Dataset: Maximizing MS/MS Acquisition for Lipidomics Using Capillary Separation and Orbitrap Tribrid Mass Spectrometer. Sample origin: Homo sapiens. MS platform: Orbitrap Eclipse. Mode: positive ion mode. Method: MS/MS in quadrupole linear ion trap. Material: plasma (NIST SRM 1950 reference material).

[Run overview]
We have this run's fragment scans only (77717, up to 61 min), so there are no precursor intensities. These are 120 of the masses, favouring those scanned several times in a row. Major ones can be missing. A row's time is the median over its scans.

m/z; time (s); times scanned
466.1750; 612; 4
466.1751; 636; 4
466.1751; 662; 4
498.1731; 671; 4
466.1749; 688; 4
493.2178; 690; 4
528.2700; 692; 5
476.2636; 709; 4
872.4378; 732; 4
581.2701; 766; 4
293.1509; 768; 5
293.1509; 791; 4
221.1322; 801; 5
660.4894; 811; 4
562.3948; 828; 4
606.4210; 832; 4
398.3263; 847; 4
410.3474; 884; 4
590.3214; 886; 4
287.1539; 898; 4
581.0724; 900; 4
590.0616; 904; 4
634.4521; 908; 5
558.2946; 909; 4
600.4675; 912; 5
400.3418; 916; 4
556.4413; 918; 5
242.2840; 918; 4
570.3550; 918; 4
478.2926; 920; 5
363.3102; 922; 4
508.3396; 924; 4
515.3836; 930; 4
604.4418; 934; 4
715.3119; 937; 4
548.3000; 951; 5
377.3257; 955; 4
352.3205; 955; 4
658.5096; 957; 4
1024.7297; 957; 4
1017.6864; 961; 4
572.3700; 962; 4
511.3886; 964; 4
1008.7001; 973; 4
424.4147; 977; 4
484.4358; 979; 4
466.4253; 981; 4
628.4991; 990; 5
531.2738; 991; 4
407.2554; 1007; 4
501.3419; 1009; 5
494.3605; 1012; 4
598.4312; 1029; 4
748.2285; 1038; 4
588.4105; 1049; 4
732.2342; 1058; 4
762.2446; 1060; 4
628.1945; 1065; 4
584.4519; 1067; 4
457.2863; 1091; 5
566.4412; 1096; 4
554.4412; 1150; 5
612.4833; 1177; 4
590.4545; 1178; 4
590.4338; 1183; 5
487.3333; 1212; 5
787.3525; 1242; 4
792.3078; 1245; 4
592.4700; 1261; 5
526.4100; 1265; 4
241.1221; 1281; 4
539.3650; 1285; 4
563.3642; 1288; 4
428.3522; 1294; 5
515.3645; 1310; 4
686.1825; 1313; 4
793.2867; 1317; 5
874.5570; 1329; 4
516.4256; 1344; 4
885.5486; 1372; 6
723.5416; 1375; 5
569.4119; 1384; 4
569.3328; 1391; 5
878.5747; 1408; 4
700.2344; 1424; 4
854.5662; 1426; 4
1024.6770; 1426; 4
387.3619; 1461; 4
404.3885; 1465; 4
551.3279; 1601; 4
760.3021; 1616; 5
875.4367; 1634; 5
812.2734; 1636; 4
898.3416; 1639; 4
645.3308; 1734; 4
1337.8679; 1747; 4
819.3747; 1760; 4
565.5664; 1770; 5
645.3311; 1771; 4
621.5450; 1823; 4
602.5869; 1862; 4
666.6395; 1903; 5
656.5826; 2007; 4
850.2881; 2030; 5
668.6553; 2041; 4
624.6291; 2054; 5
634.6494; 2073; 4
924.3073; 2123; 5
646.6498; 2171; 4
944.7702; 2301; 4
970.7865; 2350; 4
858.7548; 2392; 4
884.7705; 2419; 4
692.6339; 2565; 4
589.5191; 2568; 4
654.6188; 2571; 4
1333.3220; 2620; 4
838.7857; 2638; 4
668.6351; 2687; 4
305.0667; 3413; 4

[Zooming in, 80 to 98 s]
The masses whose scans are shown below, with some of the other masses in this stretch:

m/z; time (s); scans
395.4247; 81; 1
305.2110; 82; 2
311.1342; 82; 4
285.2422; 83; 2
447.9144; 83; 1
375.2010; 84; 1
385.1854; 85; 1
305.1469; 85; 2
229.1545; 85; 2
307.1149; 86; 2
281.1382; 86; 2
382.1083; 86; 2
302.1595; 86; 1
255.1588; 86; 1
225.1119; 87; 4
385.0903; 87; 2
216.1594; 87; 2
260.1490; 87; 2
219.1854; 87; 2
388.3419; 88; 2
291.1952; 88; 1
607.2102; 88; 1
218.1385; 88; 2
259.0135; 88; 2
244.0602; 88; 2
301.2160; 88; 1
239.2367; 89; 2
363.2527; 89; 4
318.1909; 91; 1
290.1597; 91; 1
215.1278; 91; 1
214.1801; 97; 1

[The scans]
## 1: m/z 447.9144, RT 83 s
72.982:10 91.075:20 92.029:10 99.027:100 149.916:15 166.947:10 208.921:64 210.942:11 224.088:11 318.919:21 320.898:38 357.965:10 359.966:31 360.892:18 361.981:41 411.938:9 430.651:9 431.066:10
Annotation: Reads as inorganic or metal-containing ion.

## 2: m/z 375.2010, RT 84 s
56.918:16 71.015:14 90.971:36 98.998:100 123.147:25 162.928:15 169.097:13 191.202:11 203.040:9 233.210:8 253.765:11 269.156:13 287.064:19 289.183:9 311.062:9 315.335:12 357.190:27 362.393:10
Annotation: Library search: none. Formula: undetermined. Losses from the precursor: H2O to 357.190.

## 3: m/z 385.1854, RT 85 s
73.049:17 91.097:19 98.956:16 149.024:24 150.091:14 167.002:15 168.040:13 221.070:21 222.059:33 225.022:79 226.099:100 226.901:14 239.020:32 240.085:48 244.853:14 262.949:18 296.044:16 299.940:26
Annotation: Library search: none. Formula: undetermined.

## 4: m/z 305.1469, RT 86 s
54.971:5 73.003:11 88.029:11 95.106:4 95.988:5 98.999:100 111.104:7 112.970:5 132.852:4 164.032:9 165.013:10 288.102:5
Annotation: Ion formula probably C14H22N2NaO4+. Another ion of the same compound would help confirm this. Some main peaks are unassigned, so the spectrum may be mixed.

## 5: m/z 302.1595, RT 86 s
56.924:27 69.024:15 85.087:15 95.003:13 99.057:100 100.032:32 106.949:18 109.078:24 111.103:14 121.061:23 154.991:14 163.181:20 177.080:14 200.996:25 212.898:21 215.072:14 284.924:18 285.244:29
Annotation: Ion formula C14H24NO6+; adduct and structure open. A better scan would help confirm this. Some main peaks are unassigned, so the spectrum may be mixed.

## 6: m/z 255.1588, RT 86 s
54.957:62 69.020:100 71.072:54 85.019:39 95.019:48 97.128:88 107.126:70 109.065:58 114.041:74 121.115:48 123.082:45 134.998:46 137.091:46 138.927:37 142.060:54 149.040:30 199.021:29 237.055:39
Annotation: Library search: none. Formula: undetermined.

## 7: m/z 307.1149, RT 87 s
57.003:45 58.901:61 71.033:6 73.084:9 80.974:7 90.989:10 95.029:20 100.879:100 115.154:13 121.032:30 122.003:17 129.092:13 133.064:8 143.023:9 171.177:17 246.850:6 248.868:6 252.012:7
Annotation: Ion formula probably C14H20NaO6+. Another ion of the same compound would help confirm this. Some main peaks are unassigned, so the spectrum may be mixed.

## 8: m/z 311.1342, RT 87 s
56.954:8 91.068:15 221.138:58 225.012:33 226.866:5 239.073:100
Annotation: Reads as siloxane background ion. A better scan would help confirm this.

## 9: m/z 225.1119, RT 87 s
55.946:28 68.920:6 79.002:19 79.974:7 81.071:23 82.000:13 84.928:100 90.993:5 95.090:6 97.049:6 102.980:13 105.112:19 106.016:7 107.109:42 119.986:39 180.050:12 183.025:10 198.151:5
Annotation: Ion formula C12H17O4+; adduct and structure open. A better scan would help confirm this. Some main peaks are unassigned, so the spectrum may be mixed.

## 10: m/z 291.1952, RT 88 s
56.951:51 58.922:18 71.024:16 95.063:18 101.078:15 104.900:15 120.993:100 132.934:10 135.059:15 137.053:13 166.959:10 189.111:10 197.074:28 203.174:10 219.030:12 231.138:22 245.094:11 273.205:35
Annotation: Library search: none. Formula: undetermined.

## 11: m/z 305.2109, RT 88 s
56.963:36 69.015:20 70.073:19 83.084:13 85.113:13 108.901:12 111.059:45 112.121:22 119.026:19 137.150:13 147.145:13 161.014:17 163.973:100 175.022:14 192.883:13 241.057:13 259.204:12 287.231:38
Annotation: Ion formula probably C19H29O3+. A better scan would help confirm this. Some main peaks are unassigned, so the spectrum may be mixed.

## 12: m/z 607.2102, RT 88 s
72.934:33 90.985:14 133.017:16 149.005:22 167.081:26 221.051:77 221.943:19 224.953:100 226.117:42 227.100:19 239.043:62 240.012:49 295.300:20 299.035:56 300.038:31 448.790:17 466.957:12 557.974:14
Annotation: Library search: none. Formula: undetermined.

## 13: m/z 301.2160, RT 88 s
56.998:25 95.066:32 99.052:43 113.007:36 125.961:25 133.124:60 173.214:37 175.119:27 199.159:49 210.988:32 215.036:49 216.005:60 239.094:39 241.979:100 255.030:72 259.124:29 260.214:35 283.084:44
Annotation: Ion formula probably C20H29O2+. Some main peaks are unassigned, so the spectrum may be mixed.

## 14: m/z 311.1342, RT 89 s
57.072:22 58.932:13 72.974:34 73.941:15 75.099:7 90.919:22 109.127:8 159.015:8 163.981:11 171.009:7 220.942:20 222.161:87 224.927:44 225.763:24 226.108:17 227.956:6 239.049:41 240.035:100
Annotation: Reads as siloxane background ion. A better scan would help confirm this.

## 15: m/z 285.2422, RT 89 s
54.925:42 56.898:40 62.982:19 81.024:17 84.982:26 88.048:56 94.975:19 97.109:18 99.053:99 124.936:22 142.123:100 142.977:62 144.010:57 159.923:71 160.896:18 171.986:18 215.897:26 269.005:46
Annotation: Ion formula probably C17H33O3+. A better scan would help confirm this. Some main peaks are unassigned, so the spectrum may be mixed.

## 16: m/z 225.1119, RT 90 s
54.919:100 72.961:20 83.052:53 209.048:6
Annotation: Ion formula C12H17O4+; adduct and structure open. A better scan would help confirm this. Some main peaks are unassigned, so the spectrum may be mixed.

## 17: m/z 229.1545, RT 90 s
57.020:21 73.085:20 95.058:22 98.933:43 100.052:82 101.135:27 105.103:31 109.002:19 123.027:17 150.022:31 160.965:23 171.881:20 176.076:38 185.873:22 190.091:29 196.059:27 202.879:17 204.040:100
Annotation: Ion formula probably C11H21N2O3+. A better scan would help confirm this. Some main peaks are unassigned, so the spectrum may be mixed.

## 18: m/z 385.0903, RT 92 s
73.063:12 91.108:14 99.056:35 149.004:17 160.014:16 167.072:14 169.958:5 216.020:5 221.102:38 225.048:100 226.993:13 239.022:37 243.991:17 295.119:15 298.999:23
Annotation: Reads as siloxane background ion. A better scan would help confirm this.

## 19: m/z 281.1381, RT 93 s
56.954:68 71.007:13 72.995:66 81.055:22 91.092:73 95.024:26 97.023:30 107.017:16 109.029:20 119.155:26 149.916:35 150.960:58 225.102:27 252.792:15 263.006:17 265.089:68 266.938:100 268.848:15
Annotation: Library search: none. Formula: undetermined.

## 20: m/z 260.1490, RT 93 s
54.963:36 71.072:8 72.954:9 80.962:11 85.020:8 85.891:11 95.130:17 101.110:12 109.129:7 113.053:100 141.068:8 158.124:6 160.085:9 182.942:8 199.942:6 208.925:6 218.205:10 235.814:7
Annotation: Ion formula probably C12H22NO5+. A better scan would help confirm this. Some main peaks are unassigned, so the spectrum may be mixed.

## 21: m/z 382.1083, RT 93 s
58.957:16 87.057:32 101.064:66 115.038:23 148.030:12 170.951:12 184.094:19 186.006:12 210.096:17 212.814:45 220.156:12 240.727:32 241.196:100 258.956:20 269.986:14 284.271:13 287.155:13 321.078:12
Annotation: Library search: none. Formula: undetermined.

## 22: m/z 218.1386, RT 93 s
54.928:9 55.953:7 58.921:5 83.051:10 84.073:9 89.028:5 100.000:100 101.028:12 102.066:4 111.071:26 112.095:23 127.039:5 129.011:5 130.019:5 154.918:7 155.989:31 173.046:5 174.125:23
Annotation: Ion formula probably C10H20NO4+. Some main peaks are unassigned, so the spectrum may be mixed.

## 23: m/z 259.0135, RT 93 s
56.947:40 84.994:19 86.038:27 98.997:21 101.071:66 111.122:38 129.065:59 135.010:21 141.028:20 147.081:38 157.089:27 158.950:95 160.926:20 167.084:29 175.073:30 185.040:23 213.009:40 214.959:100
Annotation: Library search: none. Formula: undetermined.

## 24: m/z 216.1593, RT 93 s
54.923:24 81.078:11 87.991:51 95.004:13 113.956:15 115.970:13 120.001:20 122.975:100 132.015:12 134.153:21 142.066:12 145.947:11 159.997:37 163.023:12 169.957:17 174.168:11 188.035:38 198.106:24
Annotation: Ion formula probably C11H22NO3+. Some main peaks are unassigned, so the spectrum may be mixed.

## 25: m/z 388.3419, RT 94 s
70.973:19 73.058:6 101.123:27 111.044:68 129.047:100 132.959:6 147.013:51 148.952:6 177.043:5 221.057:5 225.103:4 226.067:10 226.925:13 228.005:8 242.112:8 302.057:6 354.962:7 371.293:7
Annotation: Ion formula probably C22H46NO4+. Some main peaks are unassigned, so the spectrum may be mixed.

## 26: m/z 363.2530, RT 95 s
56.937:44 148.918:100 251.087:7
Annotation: Ion formula probably C22H35O4+. Some main peaks are unassigned, so the spectrum may be mixed.

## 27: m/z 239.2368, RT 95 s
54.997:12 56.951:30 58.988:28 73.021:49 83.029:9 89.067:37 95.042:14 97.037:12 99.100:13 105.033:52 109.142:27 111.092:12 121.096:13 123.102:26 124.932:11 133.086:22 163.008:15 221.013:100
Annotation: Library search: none. Formula: undetermined.

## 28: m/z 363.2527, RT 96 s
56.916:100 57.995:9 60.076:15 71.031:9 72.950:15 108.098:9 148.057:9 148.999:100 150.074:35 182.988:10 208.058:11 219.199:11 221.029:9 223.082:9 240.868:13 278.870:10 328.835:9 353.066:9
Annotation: Ion formula C22H35O4+; adduct and structure open. A better scan would help confirm this. Some main peaks are unassigned, so the spectrum may be mixed.

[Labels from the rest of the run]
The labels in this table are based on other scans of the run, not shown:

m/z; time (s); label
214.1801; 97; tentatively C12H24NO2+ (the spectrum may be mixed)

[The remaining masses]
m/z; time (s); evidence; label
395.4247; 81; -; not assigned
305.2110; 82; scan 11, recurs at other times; tentatively C19H29O3+ (the spectrum may be mixed) (perhaps background, or a peak's tail)
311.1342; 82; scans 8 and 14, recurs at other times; probably a siloxane background ion (perhaps background, or a peak's tail)
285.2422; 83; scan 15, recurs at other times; tentatively C17H33O3+ (the spectrum may be mixed) (perhaps background, or a peak's tail)
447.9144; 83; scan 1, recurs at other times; probably an inorganic or metal-containing ion (perhaps background, or a peak's tail)
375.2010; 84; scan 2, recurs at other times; not assigned (perhaps background, or a peak's tail)
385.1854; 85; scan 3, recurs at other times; not assigned (perhaps background, or a peak's tail)
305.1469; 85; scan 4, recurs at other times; tentatively C14H22N2NaO4+ (the spectrum may be mixed) (perhaps background, or a peak's tail)
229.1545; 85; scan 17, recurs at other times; tentatively C11H21N2O3+ (the spectrum may be mixed) (perhaps background, or a peak's tail)
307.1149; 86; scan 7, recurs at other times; tentatively C14H20NaO6+ (the spectrum may be mixed) (perhaps background, or a peak's tail)
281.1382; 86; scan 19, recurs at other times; not assigned (perhaps background, or a peak's tail)
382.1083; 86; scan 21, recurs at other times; not assigned (perhaps background, or a peak's tail)
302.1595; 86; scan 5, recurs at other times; probably C14H24NO6+ (the spectrum may be mixed) (perhaps background, or a peak's tail)
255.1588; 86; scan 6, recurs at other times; not assigned (perhaps background, or a peak's tail)
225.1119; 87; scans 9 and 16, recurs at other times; probably C12H17O4+ (the spectrum may be mixed) (perhaps background, or a peak's tail)
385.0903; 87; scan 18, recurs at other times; probably a siloxane background ion (perhaps background, or a peak's tail)
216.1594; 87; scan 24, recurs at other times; tentatively C11H22NO3+ (the spectrum may be mixed) (perhaps background, or a peak's tail)
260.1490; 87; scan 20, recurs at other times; tentatively C12H22NO5+ (the spectrum may be mixed) (perhaps background, or a peak's tail)
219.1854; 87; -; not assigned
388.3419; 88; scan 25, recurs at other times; tentatively C22H46NO4+ (the spectrum may be mixed) (perhaps background, or a peak's tail)
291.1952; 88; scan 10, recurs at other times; not assigned (perhaps background, or a peak's tail)
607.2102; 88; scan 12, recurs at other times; not assigned (perhaps background, or a peak's tail)
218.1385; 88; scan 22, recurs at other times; tentatively C10H20NO4+ (the spectrum may be mixed) (perhaps background, or a peak's tail)
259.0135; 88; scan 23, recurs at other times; not assigned (perhaps background, or a peak's tail)
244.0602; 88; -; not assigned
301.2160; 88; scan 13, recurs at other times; tentatively C20H29O2+ (the spectrum may be mixed) (perhaps background, or a peak's tail)
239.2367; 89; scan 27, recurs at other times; not assigned (perhaps background, or a peak's tail)
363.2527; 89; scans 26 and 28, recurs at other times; tentatively C22H35O4+ (the spectrum may be mixed) (perhaps background, or a peak's tail)
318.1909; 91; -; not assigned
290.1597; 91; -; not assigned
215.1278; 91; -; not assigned